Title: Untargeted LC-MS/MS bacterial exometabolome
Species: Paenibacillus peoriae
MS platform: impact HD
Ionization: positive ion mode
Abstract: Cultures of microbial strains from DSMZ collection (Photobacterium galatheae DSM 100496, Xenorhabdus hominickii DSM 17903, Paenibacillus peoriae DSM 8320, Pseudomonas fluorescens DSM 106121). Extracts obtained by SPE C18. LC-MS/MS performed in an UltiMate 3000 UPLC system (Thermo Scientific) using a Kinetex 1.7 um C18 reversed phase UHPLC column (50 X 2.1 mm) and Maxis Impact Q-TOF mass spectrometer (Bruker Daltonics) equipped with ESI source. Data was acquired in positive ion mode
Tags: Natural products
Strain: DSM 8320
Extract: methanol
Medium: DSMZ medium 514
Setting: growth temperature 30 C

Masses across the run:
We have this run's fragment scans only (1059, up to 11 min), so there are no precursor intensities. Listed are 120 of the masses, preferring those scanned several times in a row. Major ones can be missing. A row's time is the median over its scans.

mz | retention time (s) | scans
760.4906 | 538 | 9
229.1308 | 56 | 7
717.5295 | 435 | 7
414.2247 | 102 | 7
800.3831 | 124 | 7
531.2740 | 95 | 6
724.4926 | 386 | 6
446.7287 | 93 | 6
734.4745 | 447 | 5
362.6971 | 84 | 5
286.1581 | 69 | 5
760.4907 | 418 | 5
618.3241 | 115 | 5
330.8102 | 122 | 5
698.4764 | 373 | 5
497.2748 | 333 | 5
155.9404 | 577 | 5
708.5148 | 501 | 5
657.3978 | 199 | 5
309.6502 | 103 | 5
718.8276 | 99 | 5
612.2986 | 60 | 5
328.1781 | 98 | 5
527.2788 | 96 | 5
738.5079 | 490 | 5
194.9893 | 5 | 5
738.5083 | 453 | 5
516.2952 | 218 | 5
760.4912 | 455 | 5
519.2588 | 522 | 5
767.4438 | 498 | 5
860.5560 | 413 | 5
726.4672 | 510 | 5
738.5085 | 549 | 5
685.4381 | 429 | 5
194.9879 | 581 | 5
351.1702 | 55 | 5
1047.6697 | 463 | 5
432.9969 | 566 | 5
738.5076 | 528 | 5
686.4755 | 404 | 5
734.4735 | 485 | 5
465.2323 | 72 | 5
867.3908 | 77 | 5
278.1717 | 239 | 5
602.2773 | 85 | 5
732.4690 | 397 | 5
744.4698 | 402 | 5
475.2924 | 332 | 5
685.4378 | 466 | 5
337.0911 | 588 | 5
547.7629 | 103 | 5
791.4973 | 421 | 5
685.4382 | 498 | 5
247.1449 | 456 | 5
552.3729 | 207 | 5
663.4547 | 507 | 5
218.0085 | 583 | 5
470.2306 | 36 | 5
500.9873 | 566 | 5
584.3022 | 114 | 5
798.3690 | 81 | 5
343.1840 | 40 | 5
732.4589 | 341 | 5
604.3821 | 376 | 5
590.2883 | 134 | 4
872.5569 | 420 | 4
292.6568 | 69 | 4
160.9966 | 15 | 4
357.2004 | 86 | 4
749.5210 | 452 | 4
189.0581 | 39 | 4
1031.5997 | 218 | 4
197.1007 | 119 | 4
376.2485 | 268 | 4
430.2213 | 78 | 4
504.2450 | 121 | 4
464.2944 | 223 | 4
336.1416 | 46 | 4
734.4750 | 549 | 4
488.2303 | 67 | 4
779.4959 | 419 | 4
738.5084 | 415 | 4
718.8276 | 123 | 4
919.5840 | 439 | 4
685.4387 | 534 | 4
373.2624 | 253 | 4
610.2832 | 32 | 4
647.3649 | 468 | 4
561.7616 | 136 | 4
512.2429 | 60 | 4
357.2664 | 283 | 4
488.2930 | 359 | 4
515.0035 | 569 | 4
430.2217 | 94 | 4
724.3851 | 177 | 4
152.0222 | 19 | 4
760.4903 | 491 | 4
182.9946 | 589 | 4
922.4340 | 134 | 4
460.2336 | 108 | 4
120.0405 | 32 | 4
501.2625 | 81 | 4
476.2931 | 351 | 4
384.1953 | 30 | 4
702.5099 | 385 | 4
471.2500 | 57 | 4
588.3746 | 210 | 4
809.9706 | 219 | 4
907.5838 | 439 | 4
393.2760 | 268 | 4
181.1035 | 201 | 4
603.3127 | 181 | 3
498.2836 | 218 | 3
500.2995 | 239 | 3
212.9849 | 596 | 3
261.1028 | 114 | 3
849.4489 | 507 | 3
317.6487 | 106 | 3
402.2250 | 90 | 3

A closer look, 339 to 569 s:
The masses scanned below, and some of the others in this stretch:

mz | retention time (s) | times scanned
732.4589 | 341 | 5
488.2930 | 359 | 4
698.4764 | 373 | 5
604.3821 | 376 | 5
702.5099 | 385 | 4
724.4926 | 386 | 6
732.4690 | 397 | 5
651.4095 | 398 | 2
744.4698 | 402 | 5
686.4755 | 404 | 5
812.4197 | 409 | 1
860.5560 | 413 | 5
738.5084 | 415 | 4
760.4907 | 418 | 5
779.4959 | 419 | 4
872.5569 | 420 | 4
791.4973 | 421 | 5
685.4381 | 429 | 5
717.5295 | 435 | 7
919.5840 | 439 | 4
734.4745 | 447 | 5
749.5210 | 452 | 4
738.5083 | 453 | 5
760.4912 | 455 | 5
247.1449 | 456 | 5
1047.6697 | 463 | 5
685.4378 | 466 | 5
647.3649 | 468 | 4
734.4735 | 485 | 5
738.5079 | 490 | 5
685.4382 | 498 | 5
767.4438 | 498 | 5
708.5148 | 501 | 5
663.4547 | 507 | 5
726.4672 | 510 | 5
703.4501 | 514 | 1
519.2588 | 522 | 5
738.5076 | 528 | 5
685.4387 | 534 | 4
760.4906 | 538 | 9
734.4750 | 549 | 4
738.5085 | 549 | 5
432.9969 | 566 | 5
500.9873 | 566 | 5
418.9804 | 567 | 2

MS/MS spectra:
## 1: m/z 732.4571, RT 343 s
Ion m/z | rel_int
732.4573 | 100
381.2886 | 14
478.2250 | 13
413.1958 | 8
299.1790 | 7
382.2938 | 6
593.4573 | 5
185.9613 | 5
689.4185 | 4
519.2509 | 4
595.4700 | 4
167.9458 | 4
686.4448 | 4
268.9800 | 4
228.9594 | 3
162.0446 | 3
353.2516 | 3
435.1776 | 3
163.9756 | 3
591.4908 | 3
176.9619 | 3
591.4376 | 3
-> A weak lead: PE 34:5, C39H68NO8P, [M+Na]+. Confidence 0.58.
Peak assignments: 732.4573 = C39H68NNaO8P+ (precursor) | 689.4185 = C37H63NaO8P+ | 595.4700 = C37H64NaO4+ | 591.4376 = C37H60NaO4+ | 519.2509 = C26H41NaO7P+ | 268.9800 = C8H7NaO7P+ | 167.9458 = C3NNaO4P+ | 163.9756 = C3H3NO5P+

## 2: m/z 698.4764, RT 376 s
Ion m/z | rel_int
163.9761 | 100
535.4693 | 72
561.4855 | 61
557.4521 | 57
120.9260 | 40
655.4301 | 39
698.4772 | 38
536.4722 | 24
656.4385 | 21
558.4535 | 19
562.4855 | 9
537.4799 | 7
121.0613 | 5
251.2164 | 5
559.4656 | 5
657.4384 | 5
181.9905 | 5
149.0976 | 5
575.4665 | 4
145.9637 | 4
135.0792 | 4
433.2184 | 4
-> Ion formula probably C36H70NNaO8P+. Confidence 0.88.
Peak assignments: 698.4772 = C36H70NNaO8P+ (precursor) | 655.4301 = C34H65NaO8P+ | 575.4665 = C34H64NaO5+ | 561.4855 = C34H66NaO4+ | 557.4521 = C34H62NaO4+ | 145.9637 = C3HNO4P+ | 121.0613 = C6H10NaO+

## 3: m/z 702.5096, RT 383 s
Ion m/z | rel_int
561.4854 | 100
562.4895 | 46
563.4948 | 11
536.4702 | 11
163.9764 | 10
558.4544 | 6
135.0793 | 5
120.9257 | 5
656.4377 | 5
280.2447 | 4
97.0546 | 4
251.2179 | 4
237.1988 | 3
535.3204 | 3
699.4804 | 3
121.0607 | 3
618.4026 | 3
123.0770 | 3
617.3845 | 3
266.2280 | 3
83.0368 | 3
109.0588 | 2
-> phosphatidylethanolamine; PE 33:2; C38H72NO8P; [M+H]+.
Peak assignments: 561.4854 = C36H65O4+ | 558.4544 = C35H60NO4+ | 536.4702 = C33H62NO4+ | 135.0793 = C9H11O+

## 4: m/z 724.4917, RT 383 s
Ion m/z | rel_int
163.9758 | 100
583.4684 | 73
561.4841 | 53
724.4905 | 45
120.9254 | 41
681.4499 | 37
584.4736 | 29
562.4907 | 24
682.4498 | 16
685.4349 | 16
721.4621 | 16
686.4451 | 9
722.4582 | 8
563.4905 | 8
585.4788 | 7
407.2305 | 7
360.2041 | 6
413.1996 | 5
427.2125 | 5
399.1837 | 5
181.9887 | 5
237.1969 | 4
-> Elutes with scan 3, and together they fit one molecule, C38H72NO8P, as [M+H]+ there and [M+Na]+ here. So this ion is probably C38H72NNaO8P+.
Peak assignments: 724.4905 = C38H72NNaO8P+ (precursor) | 681.4499 = C36H67NaO8P+ | 583.4684 = C36H64NaO4+ | 407.2305 = C21H37NaO4P+

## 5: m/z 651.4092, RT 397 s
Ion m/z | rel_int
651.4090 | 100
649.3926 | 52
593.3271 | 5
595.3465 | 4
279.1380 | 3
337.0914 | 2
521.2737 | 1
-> Candidate ion formulas, none certain: C36H59O10+ 0.11.

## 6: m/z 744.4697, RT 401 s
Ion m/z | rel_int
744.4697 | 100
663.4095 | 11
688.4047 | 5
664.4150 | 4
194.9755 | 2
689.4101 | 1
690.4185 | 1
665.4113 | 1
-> Precursor loses C4H8 to 688.4047. Candidate ion formulas, none certain: C35H71NO13P+ 0.14; C42H66NO10+ 0.09.

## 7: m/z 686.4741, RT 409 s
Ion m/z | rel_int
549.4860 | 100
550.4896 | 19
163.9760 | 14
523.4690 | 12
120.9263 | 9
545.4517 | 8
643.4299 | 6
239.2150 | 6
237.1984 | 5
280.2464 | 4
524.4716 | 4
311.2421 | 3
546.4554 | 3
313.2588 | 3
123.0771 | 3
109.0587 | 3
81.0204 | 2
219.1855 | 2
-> Ion formula probably C35H70NNaO8P+. Confidence 0.59.
Peak assignments: 643.4299 = C33H65NaO8P+ | 549.4860 = C33H66NaO4+ | 545.4517 = C33H62NaO4+

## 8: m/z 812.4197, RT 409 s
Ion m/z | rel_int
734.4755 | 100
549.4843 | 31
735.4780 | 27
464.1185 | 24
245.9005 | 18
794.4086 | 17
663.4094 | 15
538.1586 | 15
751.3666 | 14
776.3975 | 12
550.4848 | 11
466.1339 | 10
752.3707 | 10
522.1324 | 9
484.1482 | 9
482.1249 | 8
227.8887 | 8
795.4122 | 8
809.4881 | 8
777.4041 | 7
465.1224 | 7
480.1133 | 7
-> Precursor loses H2O to 794.4086, 2 H2O to 776.3975.

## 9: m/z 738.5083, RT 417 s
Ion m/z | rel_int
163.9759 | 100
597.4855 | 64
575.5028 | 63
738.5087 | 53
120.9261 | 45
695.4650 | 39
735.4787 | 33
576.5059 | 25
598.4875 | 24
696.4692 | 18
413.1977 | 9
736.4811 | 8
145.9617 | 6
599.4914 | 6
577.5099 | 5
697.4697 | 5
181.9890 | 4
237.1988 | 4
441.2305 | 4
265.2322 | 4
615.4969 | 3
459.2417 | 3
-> Ion formula probably C41H73NO8P+.

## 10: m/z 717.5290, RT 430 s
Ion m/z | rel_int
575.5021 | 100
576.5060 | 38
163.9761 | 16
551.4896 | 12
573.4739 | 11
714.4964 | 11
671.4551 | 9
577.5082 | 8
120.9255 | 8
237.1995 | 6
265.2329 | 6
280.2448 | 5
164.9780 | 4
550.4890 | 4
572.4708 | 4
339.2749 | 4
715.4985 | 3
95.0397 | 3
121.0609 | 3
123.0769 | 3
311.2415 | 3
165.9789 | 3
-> Likely the lipid PE 34:2 (C39H74NO8P, [M+H]+). The selected precursor is its M+1 isotope peak. Confidence 0.76.

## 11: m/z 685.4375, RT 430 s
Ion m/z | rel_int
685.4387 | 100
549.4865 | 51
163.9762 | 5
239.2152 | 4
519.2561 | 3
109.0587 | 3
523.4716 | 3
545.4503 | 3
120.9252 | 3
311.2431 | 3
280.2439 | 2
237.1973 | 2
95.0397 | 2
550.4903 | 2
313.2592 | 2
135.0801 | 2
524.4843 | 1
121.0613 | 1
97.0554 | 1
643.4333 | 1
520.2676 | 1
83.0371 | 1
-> Ion formula probably C42H63NaO4P+. Another ion of the same compound would help confirm this.

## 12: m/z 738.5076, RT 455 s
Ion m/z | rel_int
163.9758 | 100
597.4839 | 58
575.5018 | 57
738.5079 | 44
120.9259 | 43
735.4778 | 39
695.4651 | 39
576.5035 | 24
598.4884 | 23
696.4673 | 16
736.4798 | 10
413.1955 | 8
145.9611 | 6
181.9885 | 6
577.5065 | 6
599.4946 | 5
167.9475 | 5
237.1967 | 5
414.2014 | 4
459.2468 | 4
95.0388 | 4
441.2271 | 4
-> A weak lead: PE 36:5, C41H72NO8P, [M+H]+. Confidence 0.57.
Peak assignments: 738.5079 = C41H73NO8P+ (precursor) | 695.4651 = C39H68O8P+ | 575.5018 = C37H67O4+ | 459.2468 = C23H40O7P+ | 414.2014 = C20H33NO6P+ | 163.9758 = C3H3NO5P+

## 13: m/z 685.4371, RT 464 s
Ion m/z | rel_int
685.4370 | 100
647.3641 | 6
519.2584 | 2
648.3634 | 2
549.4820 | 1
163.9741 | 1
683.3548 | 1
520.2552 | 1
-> Ion formula probably C42H63NaO4P+. Another ion of the same compound would help confirm this.

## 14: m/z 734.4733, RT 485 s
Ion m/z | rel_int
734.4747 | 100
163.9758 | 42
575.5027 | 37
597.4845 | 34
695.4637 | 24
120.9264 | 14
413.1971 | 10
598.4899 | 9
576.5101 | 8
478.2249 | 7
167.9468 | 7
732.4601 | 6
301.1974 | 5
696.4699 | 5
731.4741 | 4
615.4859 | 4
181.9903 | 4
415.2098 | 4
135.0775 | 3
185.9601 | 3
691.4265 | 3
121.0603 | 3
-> Candidate ion formulas, none certain: C39H70NNaO8P+ 0.12.

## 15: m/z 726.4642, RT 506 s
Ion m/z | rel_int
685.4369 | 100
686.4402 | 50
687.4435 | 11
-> Candidate ion formulas, none certain: C35H68NO14+ 0.09.

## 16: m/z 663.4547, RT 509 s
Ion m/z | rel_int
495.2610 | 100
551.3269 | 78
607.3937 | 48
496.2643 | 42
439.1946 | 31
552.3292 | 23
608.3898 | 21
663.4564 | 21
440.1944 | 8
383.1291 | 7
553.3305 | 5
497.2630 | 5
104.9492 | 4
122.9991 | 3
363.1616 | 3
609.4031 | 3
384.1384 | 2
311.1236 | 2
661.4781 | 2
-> Ion formula probably C42H64O4P+. Another ion of the same compound would help confirm this.

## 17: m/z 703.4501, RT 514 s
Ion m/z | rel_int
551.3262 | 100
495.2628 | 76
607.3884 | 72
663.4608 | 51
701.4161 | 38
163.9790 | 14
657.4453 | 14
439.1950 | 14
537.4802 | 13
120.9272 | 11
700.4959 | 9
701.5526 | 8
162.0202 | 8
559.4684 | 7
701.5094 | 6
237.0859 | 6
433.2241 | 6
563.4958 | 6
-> Ion formula probably C42H65NaO5P+. A better scan would help confirm this. Confidence 0.85.
Peak assignments: 237.0859 = C7H19NaO5P+

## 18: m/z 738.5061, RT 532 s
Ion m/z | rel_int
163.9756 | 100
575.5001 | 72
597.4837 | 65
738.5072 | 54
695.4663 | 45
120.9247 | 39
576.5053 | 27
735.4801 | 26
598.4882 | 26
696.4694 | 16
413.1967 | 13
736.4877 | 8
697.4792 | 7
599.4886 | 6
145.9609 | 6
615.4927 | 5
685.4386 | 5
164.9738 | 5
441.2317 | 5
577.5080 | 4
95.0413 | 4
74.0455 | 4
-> A weak lead: PE 36:5, C41H72NO8P, [M+H]+. Confidence 0.57.
Peak assignments: 738.5072 = C41H73NO8P+ (precursor) | 697.4792 = C39H70O8P+ | 695.4663 = C39H68O8P+ | 615.4927 = C39H68O3P+ | 163.9756 = C3H3NO5P+

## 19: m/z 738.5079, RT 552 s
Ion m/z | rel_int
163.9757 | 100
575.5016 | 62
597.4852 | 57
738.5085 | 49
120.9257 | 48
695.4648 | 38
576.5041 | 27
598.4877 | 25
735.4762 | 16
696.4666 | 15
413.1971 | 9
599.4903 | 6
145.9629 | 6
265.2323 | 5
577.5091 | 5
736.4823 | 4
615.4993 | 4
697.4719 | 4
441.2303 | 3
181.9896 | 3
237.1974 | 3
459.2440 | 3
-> Likely the lipid PE 34:2 (C39H74NO8P, [M+Na]+). Another ion of the same compound would help confirm this. Confidence 0.81.
Peak assignments: 738.5085 = C39H74NNaO8P+ (precursor) | 695.4648 = C37H69NaO8P+ | 597.4852 = C37H66NaO4+ | 163.9757 = C3H3NO5P+ | 145.9629 = C3HNO4P+

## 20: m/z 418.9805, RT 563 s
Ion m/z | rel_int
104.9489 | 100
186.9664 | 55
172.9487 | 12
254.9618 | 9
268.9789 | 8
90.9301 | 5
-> Reads as inorganic or metal-containing ion. Confidence 0.80.

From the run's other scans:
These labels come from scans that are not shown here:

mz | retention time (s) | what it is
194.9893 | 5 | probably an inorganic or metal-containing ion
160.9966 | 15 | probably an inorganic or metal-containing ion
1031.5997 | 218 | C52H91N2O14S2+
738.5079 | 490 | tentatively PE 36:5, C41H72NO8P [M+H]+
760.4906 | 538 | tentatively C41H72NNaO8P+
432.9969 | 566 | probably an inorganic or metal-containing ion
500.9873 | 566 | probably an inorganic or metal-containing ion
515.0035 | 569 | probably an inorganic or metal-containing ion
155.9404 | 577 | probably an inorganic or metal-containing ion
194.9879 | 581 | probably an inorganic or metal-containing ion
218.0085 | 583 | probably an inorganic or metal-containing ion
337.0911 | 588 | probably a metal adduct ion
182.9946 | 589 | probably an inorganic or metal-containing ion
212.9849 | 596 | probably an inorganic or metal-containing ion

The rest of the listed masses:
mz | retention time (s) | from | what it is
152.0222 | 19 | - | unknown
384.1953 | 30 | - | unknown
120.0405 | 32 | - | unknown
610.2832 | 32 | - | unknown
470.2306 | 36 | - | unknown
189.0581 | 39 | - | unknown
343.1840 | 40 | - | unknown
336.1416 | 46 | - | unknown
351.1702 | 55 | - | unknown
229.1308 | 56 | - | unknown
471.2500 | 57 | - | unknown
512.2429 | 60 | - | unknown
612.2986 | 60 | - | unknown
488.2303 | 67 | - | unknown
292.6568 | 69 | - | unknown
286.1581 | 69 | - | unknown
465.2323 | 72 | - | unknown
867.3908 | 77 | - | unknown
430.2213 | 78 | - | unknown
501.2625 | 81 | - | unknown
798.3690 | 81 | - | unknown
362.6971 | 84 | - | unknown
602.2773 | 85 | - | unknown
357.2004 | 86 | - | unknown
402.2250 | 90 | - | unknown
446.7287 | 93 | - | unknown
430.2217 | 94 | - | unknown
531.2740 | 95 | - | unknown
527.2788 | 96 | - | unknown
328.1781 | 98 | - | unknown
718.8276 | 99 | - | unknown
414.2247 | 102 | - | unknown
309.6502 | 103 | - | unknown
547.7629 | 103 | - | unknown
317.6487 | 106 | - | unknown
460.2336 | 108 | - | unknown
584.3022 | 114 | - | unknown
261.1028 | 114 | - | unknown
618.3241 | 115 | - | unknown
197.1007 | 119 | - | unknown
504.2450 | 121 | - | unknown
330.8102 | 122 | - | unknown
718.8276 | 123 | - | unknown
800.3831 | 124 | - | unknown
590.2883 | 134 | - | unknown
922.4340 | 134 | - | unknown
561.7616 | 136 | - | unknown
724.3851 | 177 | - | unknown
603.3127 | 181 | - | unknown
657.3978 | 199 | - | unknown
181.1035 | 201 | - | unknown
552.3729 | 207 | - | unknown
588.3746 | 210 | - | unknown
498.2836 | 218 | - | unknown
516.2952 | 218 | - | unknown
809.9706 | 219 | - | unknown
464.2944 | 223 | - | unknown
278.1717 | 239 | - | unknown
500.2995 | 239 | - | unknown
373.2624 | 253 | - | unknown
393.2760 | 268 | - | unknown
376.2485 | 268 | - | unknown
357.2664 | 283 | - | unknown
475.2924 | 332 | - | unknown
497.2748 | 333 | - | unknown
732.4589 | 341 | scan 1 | tentatively PE 34:5, C39H68NO8P [M+Na]+
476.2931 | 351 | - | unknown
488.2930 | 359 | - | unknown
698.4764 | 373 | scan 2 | tentatively C36H70NNaO8P+
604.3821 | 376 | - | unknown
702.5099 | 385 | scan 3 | PE 33:2, C38H72NO8P [M+H]+
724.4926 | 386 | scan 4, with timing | probably [M+Na]+ of the molecule that gives 702.5099 (PE 33:2)
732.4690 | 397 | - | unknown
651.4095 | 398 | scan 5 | unknown
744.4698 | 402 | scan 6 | unknown
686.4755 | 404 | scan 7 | tentatively C35H70NNaO8P+
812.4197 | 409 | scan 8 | unknown
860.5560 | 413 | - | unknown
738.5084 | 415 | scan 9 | tentatively C41H73NO8P+
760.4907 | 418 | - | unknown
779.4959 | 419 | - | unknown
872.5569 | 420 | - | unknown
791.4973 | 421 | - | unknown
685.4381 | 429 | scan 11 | tentatively C42H63NaO4P+
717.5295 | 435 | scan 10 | perhaps an isotope peak of C39H75NO8P+
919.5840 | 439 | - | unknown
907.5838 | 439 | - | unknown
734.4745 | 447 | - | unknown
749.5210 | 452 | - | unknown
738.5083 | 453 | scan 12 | tentatively PE 36:5, C41H72NO8P [M+H]+
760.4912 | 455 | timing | probably [M+Na]+ of the molecule that gives 738.5083 (tentatively PE 36:5)
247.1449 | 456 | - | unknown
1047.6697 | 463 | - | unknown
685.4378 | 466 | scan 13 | tentatively C42H63NaO4P+
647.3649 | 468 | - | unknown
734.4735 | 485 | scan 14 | unknown
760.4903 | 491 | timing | probably [M+Na]+ of the molecule that gives 738.5079 (tentatively PE 36:5)
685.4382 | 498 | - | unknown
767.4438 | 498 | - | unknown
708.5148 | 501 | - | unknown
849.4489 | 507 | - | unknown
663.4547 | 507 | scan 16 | tentatively C42H64O4P+
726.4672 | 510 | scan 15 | unknown
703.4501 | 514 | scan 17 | tentatively C42H65NaO5P+
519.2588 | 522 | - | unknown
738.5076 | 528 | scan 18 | tentatively PE 36:5, C41H72NO8P [M+H]+
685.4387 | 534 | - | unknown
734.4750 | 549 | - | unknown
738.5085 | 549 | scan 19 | likely PE 34:2, C39H74NO8P [M+Na]+
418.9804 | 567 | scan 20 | probably an inorganic or metal-containing ion

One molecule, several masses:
- At 385 s, 2 masses probably come from one molecule, PE 33:2 (C38H72NO8P): 702.5099 [M+H]+ and 724.4926 [M+Na]+.
- At 453 s, 2 masses probably come from one molecule, tentatively PE 36:5 (C41H72NO8P): 738.5083 [M+H]+ and 760.4912 [M+Na]+.
- At 490 s, 2 masses probably come from one molecule, tentatively PE 36:5 (C41H72NO8P): 738.5079 [M+H]+ and 760.4903 [M+Na]+.